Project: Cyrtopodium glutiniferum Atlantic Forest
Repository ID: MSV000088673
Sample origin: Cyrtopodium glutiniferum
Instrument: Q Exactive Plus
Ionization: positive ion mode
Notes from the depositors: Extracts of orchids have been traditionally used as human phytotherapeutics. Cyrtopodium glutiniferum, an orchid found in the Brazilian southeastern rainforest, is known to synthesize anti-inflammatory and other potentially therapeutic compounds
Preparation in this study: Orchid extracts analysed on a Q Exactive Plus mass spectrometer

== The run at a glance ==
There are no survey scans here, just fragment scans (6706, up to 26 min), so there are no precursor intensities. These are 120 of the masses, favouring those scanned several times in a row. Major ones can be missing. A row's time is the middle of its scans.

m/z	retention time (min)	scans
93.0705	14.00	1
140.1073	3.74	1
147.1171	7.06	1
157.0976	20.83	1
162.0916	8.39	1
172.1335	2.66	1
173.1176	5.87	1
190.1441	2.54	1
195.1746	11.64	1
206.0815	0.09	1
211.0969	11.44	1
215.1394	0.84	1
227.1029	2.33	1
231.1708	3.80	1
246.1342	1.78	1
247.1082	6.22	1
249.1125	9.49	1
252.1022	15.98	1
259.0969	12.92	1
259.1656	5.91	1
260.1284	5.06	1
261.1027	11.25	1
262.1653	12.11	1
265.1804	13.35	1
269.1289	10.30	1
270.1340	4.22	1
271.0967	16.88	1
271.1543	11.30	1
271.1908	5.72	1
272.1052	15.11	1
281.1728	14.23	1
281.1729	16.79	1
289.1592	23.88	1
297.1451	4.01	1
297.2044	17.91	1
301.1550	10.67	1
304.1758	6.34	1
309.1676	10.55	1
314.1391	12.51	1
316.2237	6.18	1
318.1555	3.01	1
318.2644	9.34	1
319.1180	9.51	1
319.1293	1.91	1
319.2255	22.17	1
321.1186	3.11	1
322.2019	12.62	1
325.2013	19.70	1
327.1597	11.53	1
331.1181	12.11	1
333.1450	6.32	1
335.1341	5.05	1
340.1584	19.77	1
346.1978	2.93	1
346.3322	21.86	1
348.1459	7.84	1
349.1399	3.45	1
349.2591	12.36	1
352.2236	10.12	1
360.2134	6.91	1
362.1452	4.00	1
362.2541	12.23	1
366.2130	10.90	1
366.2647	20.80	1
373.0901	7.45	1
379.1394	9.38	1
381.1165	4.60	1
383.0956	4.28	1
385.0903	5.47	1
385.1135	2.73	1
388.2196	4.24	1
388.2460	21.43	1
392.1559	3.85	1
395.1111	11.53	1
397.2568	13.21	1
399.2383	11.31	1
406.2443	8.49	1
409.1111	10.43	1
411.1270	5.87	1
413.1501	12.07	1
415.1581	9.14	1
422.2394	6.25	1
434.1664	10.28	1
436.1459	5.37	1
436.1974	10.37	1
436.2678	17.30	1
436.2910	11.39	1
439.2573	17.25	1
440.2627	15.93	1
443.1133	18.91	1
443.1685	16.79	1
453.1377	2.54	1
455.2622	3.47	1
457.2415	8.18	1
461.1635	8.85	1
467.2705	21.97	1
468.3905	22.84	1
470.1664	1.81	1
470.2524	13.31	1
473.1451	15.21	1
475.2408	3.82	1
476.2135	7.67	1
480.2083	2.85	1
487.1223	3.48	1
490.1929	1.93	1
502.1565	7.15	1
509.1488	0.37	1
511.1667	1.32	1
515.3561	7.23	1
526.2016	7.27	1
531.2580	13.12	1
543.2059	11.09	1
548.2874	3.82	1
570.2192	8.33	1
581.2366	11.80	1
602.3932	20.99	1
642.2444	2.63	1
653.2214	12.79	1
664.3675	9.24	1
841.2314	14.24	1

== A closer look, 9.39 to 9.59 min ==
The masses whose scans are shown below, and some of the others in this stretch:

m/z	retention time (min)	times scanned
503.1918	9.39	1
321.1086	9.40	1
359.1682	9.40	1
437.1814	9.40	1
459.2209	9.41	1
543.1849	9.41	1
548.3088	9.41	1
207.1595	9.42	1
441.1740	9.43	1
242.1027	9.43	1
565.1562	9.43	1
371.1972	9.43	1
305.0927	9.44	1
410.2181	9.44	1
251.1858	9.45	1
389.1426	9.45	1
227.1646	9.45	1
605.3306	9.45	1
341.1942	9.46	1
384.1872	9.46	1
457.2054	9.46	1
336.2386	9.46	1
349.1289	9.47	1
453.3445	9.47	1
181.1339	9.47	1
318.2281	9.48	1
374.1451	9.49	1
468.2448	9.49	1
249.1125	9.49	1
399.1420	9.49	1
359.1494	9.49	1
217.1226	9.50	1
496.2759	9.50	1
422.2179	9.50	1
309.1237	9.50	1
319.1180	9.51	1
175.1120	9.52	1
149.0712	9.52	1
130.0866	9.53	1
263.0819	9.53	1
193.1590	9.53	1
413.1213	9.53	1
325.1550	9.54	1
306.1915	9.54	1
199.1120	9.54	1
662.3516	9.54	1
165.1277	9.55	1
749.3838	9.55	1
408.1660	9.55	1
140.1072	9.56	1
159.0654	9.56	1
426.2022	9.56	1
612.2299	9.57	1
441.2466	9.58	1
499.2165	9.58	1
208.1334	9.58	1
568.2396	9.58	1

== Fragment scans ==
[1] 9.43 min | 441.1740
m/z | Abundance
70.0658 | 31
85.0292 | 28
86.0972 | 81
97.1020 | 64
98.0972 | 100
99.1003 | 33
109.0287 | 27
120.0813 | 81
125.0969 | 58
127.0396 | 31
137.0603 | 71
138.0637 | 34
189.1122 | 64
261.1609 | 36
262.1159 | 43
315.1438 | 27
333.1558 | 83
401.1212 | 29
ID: By mass alone: 127.0396 C6H7O3+, 125.0969 C8H13O+, 120.0813 C8H10N+, 109.0287 C6H5O2+, 98.0972 C6H12N+, 97.1020 C7H13+, 86.0972 C5H12N+, 85.0292 C4H5O2+, 70.0658 C4H8N+. Possible markers: 120.0813 (phenylalanine immonium), 86.0972 (leucine or isoleucine immonium), 70.0658 (proline immonium).

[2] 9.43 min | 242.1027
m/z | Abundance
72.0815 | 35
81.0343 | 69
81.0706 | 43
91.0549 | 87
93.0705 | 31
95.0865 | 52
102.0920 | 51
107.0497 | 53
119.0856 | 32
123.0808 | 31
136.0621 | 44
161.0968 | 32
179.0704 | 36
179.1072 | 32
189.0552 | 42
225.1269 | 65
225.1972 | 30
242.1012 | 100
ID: By mass alone: 136.0621 C5H6N5+, 123.0808 C8H11O+, 107.0497 C7H7O+, 102.0920 C5H12NO+, 93.0705 C7H9+, 91.0549 C7H7+, 81.0706 C6H9+, 81.0343 C5H5O+, 72.0815 C4H10N+. Possible markers: 136.0621 (protonated adenine), 91.0549 (benzyl or tropylium).

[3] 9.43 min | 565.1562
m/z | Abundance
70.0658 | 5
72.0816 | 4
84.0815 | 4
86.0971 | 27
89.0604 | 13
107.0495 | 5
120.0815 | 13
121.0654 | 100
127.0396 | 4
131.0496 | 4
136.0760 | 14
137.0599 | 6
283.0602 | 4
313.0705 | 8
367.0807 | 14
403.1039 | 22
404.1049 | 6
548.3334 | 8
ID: Losses from the precursor: C6H10O5 to 403.1039. By mass alone: 136.0760 C8H10NO+, 121.0654 C8H9O+, 120.0815 C8H10N+, 89.0604 C4H9O2+, 86.0971 C5H12N+, 70.0658 C4H8N+. Possible markers: 86.0971 (leucine or isoleucine immonium).

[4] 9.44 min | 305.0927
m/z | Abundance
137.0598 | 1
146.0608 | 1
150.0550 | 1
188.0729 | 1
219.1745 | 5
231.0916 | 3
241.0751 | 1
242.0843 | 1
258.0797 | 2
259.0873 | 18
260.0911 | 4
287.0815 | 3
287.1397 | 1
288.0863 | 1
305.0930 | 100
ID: Ion C18H13N2O3+, likely [M+H]+ of C18H12N2O3; structure open. (p = 0.77).
Peak formulas, by exact mass: 258.0797 C17H10N2O+•; 259.0873 C17H11N2O+; 305.0930 C18H13N2O3+ precursor
Ranked candidates for C18H12N2O3 [M+H]+: O=C(O)c1cc2c([nH]c3ccccc32)c(-c2ccc(O)cc2)n1 (0.17); 2-(1-oxo-9H-pyrido[3,4-b]indol-2-yl)benzoic acid, O=C(O)c1ccccc1-n1ccc2c([nH]c3ccccc32)c1=O (0.04); not listed (0.79)

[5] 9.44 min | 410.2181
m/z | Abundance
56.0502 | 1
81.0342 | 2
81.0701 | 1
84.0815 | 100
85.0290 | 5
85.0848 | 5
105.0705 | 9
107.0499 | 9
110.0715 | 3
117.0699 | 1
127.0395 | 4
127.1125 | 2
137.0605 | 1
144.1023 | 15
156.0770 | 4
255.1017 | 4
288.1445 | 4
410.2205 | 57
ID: Tentative composition C21H32NO7+. (p = 0.61).
Peak formulas, by exact mass: 84.0815 C5H10N+; 85.0290 C4H5O2+; 105.0705 C8H9+; 107.0499 C7H7O+; 144.1023 C7H14NO2+; 410.2205 C21H32NO7+ precursor

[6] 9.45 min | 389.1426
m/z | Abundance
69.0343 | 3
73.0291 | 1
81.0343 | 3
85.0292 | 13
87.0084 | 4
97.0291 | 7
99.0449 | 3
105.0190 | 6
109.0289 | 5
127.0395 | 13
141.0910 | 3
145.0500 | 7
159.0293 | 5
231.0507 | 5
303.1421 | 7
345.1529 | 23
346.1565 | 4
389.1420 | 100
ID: Tentative composition C15H26NaO10+. (p = 0.68).
Peak formulas, by exact mass: 69.0343 C4H5O+; 73.0291 C3H5O2+; 81.0343 C5H5O+; 85.0292 C4H5O2+; 87.0084 C3H3O3+; 97.0291 C5H5O2+; 99.0449 C5H7O2+; 105.0190 C3H5O4+; 109.0289 C6H5O2+; 127.0395 C6H7O3+; 141.0910 C8H13O2+; 145.0500 C6H9O4+; 159.0293 C6H7O5+; 231.0507 C9H11O7+; 303.1421 C12H24NaO7+; 345.1529 C14H26NaO8+; 389.1420 C15H26NaO10+ precursor

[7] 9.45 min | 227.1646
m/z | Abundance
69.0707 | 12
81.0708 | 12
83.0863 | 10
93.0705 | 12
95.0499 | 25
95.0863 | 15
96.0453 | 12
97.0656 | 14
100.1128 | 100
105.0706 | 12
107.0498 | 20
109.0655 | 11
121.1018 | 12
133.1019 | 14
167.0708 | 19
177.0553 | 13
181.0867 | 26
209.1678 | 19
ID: Ion formula C13H23O3+; adduct and structure open. This ion alone may not settle the call.

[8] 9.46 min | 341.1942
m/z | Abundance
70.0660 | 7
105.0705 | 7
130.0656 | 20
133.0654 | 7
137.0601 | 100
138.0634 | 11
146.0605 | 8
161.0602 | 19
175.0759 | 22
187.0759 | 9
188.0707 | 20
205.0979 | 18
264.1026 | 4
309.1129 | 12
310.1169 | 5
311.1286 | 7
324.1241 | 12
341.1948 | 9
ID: By mass alone: 146.0605 C9H8NO+, 130.0656 C9H8N+, 105.0705 C8H9+, 70.0660 C4H8N+. Possible markers: 130.0656 (indole methylene).

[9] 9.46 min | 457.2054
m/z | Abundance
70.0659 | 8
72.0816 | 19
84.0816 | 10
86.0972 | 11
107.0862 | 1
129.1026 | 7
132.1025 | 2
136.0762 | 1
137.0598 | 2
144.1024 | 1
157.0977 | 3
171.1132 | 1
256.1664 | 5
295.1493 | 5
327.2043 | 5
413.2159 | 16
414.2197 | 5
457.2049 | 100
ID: Losses from the precursor: CO2 to 413.2159. By mass alone: 171.1132 C8H15N2O2+, 157.0977 C7H13N2O2+, 144.1024 C7H14NO2+, 136.0762 C8H10NO+, 132.1025 C6H14NO2+, 129.1026 C6H13N2O+, 107.0862 C8H11+, 86.0972 C5H12N+, 84.0816 C5H10N+, 72.0816 C4H10N+, 70.0659 C4H8N+. Possible markers: 86.0972 (leucine or isoleucine immonium), 84.0816 (lysine or pipecolate immonium), 70.0659 (proline immonium). Tentative formulas, best first: C18H29N6O8+ 0.10.

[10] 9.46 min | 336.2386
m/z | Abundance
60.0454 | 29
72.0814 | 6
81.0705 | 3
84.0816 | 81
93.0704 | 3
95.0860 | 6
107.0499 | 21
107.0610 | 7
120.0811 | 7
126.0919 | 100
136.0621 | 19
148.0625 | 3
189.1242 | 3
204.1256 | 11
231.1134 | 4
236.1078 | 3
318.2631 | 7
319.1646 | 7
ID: Tentative composition C16H34NO6+. (p = 0.65).
Peak formulas, by exact mass: 60.0454 C2H6NO+; 72.0814 C4H10N+; 84.0816 C5H10N+; 95.0860 C7H11+; 107.0499 C7H7O+; 120.0811 C8H10N+; 126.0919 C7H12NO+; 136.0621 C4H10NO4+

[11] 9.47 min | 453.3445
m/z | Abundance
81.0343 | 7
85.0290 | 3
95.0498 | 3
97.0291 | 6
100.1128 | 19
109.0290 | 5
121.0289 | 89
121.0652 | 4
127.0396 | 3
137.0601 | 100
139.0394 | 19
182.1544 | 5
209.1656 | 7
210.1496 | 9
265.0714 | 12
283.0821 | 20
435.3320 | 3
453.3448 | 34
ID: By mass alone: 139.0394 C7H7O3+, 109.0290 C6H5O2+, 100.1128 C6H14N+, 97.0291 C5H5O2+, 81.0343 C5H5O+.

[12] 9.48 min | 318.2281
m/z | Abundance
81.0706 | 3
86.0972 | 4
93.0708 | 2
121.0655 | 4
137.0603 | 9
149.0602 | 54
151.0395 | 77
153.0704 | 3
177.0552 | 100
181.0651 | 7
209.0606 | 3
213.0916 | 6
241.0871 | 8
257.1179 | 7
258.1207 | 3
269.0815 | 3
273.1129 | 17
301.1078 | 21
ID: Tentative composition C16H32NO5+. This scan alone may not settle the call. Some main peaks are unassigned, so the spectrum may be mixed.

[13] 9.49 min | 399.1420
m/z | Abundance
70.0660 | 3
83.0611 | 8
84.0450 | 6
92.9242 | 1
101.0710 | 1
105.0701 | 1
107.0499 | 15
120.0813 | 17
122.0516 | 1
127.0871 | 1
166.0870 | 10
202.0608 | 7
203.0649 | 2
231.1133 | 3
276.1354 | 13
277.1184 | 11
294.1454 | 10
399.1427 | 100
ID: By mass alone: 127.0871 C6H11N2O+, 120.0813 C8H10N+, 107.0499 C7H7O+, 105.0701 C8H9+, 84.0450 C4H6NO+, 83.0611 C4H7N2+. Possible markers: 120.0813 (phenylalanine immonium), 84.0450 (glutamate or glutamine fragment). Tentative formulas, best first: C18H19N6O5+ 0.43.

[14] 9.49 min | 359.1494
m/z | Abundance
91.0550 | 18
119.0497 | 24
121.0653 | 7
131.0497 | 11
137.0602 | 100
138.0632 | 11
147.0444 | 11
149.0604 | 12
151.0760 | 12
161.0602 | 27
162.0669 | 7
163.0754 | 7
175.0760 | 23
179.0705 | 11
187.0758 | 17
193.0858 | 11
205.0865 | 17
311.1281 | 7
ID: Tentatively COc1cc(C(O)C(CO)Oc2ccc(C=CCO)cc2OC)ccc1O (C20H24O7, [M+H-H2O]+). (p = 0.58).
Peak formulas, by exact mass: 91.0550 C7H7+; 119.0497 C8H7O+; 121.0653 C8H9O+; 131.0497 C9H7O+; 137.0602 C8H9O2+; 147.0444 C9H7O2+; 149.0604 C9H9O2+; 151.0760 C9H11O2+; 161.0602 C10H9O2+; 163.0754 C10H11O2+; 175.0760 C11H11O2+; 179.0705 C10H11O3+; 187.0758 C12H11O2+; 205.0865 C12H13O3+
Ranked candidates for C20H24O7 [M+H-H2O]+: COc1cc(C(O)C(CO)Oc2ccc(C=CCO)cc2OC)ccc1O (0.58); not listed (0.42)

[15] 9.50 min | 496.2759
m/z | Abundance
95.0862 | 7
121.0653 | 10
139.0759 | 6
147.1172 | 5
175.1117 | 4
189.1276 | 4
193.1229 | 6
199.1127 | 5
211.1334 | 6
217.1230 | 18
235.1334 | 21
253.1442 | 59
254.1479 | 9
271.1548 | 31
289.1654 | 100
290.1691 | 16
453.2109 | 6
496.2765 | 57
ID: Ion C22H42NO11+, likely [M+NH4]+ of C22H38O11; structure open. (p = 0.77).
Peak formulas, by exact mass: 95.0862 C7H11+; 121.0653 C8H9O+; 139.0759 C8H11O2+; 147.1172 C11H15+; 175.1117 C12H15O+; 189.1276 C13H17O+; 193.1229 C12H17O2+; 199.1127 C14H15O+; 211.1334 C12H19O3+; 217.1230 C14H17O2+; 235.1334 C14H19O3+; 253.1442 C14H21O4+; 271.1548 C14H23O5+; 289.1654 C14H25O6+; 496.2765 C22H42NO11+ precursor

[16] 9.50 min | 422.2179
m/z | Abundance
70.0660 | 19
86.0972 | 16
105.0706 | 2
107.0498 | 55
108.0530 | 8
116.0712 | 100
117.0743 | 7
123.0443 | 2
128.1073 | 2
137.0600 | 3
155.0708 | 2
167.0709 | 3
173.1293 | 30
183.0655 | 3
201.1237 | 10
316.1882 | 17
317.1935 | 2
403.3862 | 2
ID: Tentative composition C22H32NO7+. This scan alone may not settle the call. (p = 0.77).
Peak formulas, by exact mass: 107.0498 C7H7O+

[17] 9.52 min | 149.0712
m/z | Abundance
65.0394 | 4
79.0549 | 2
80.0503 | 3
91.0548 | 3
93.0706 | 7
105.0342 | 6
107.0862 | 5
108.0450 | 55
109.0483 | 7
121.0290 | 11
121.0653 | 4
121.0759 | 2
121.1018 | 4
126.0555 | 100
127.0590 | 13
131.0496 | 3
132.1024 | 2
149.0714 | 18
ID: Tentative composition C8H9N2O+. Some main peaks are unassigned, so the spectrum may be mixed.

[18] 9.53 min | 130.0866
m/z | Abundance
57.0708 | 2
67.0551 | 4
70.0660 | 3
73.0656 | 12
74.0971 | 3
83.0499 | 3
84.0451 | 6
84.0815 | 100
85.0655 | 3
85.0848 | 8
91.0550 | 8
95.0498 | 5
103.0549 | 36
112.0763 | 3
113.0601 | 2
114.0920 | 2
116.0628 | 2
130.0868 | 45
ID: Ion C6H12NO2+, likely [M+H]+ of C6H11NO2; structure open. (p = 0.91).
Peak formulas, by exact mass: 67.0551 C5H7+; 73.0656 C4H9O+; 84.0451 C4H6NO+; 84.0815 C5H10N+; 95.0498 C6H7O+; 130.0868 C6H12NO2+ precursor

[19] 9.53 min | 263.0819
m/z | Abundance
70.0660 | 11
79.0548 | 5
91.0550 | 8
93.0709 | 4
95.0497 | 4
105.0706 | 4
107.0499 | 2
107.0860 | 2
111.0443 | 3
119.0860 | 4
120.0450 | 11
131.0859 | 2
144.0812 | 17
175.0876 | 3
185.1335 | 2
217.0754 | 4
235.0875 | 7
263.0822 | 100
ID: Tentative composition C16H11N2O2+.

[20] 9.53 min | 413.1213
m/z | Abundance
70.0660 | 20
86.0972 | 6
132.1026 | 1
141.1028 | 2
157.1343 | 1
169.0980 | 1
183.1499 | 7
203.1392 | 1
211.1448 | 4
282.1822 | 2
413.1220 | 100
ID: By mass alone: 169.0980 C8H13N2O2+, 157.1343 C8H17N2O+, 141.1028 C7H13N2O+, 86.0972 C5H12N+, 70.0660 C4H8N+. Possible markers: 86.0972 (leucine or isoleucine immonium), 70.0660 (proline immonium).

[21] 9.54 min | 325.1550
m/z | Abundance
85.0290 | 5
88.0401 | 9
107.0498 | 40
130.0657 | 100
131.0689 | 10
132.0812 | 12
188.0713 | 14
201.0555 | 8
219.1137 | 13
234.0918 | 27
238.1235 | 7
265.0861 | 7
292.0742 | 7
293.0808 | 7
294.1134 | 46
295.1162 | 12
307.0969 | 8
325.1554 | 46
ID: Ion C19H21N2O3+, likely [M+H]+ of C19H20N2O3; structure open. (p = 0.82).
Peak formulas, by exact mass: 85.0290 C4H5O2+; 88.0401 C3H6NO2+; 107.0498 C7H7O+; 130.0657 C9H8N+; 132.0812 C9H10N+; 188.0713 C11H10NO2+; 201.0555 C12H9O3+; 219.1137 C12H15N2O2+; 234.0918 C16H12NO+; 238.1235 C16H16NO+; 294.1134 C18H16NO3+; 325.1554 C19H21N2O3+ precursor

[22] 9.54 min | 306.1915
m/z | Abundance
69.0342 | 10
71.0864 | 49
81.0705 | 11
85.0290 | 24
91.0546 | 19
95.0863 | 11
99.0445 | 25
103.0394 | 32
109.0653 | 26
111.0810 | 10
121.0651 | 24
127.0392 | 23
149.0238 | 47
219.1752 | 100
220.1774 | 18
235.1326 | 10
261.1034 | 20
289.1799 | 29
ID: Tentative composition C14H28NO6+. This ion alone may not settle the call. (p = 0.71).
Peak formulas, by exact mass: 69.0342 C4H5O+; 71.0864 C5H11+; 81.0705 C6H9+; 85.0290 C4H5O2+; 91.0546 C7H7+; 95.0863 C7H11+; 99.0445 C5H7O2+; 103.0394 C4H7O3+; 109.0653 C7H9O+; 111.0810 C7H11O+; 121.0651 C8H9O+; 127.0392 C6H7O3+; 149.0238 C8H5O3+

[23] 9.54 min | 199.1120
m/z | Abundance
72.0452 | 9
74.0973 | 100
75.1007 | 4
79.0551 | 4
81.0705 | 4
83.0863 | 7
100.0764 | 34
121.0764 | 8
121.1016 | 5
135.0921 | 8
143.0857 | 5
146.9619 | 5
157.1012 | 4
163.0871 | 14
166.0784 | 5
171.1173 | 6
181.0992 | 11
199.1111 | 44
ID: Ion formula C14H15O+; adduct and structure open. This ion alone may not settle the call. Some main peaks are unassigned, so the spectrum may be mixed.

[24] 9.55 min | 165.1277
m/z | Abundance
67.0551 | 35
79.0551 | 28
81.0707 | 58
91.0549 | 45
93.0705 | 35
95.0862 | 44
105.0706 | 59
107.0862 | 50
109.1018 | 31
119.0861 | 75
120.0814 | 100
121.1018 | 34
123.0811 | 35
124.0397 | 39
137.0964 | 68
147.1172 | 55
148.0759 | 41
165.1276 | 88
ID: Losses from the precursor: H2O to 147.1172, C2H4 to 137.0964, C3H6 to 123.0811, C2H6O to 119.0861. By mass alone: 147.1172 C11H15+, 137.0964 C9H13O+, 123.0811 C8H11O+, 121.1018 C9H13+, 120.0814 C8H10N+, 119.0861 C9H11+, 109.1018 C8H13+, 107.0862 C8H11+, 105.0706 C8H9+, 95.0862 C7H11+, 93.0705 C7H9+, 91.0549 C7H7+, 81.0707 C6H9+, 79.0551 C6H7+, 67.0551 C5H7+. Possible markers: 120.0814 (phenylalanine immonium), 91.0549 (benzyl or tropylium).

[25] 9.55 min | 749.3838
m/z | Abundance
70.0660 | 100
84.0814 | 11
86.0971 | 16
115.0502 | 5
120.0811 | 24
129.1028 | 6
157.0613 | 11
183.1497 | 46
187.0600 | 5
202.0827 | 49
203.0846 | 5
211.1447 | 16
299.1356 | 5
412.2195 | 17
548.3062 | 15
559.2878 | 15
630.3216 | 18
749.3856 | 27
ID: By mass alone: 157.0613 C6H9N2O3+, 129.1028 C6H13N2O+, 120.0811 C8H10N+, 86.0971 C5H12N+, 84.0814 C5H10N+, 70.0660 C4H8N+. Possible markers: 120.0811 (phenylalanine immonium), 86.0971 (leucine or isoleucine immonium), 70.0660 (proline immonium).

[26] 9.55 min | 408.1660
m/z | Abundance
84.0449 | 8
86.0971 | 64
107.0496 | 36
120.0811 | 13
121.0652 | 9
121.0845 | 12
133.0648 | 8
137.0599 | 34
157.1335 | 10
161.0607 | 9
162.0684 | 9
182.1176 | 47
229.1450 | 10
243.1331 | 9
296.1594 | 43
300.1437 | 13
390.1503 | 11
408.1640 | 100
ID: By mass alone: 121.0652 C8H9O+, 120.0811 C8H10N+, 107.0496 C7H7O+, 86.0971 C5H12N+, 84.0449 C4H6NO+. Possible markers: 120.0811 (phenylalanine immonium), 86.0971 (leucine or isoleucine immonium).

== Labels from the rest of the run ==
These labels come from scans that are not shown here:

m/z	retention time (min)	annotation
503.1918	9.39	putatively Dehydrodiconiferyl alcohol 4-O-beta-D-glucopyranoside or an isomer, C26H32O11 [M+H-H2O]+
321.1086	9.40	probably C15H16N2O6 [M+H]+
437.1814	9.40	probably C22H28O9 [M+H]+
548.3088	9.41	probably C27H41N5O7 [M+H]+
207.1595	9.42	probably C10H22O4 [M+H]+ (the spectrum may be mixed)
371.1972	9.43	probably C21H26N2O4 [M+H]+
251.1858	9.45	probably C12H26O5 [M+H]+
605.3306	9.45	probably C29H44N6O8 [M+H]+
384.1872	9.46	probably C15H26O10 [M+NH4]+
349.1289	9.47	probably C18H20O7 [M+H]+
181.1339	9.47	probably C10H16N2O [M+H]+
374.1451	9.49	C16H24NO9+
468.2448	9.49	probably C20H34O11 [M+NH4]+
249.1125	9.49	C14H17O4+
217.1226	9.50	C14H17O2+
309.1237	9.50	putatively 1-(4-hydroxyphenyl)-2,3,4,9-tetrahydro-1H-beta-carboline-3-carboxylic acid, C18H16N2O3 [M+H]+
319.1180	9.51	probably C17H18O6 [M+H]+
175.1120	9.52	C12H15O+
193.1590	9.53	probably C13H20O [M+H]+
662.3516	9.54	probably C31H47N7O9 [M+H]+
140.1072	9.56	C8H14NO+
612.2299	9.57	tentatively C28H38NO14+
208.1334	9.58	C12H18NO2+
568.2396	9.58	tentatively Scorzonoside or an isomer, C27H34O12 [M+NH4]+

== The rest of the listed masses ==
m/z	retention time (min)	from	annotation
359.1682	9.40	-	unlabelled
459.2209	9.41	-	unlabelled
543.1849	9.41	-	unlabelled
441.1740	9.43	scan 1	unlabelled
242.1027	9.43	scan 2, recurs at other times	unlabelled (perhaps background, or a peak's tail)
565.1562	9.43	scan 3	unlabelled
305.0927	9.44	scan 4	probably C18H12N2O3 [M+H]+
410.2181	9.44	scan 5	tentatively C21H32NO7+
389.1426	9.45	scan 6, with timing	probably [M+Na]+ of the molecule that gives 384.1872 (C15H26O10)
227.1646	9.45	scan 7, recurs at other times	probably C13H23O3+ (perhaps background, or a peak's tail)
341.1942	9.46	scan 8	unlabelled
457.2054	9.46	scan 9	unlabelled
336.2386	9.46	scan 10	tentatively C16H34NO6+
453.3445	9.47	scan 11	unlabelled
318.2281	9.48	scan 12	tentatively C16H32NO5+ (the spectrum may be mixed)
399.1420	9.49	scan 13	unlabelled
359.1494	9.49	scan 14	tentatively COc1cc(C(O)C(CO)Oc2ccc(C=CCO)cc2OC)ccc1O, C20H24O7 [M+H-H2O]+
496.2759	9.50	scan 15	probably C22H38O11 [M+NH4]+
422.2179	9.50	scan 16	tentatively C22H32NO7+
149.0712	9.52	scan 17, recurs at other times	tentatively C8H9N2O+ (the spectrum may be mixed) (perhaps background, or a peak's tail)
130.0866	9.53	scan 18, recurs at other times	probably C6H11NO2 [M+H]+ (perhaps background, or a peak's tail)
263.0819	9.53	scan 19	tentatively C16H11N2O2+
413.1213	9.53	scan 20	unlabelled
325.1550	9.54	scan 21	probably C19H20N2O3 [M+H]+
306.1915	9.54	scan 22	tentatively C14H28NO6+
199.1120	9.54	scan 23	probably C14H15O+ (the spectrum may be mixed)
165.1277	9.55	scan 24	unlabelled
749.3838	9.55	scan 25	unlabelled
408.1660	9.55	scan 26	unlabelled
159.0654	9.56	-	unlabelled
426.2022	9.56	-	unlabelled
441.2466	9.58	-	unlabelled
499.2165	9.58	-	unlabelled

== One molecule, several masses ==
- At 9.46 min, 2 masses probably come from one molecule, C15H26O10: 384.1872 [M+NH4]+ and 389.1426 [M+Na]+.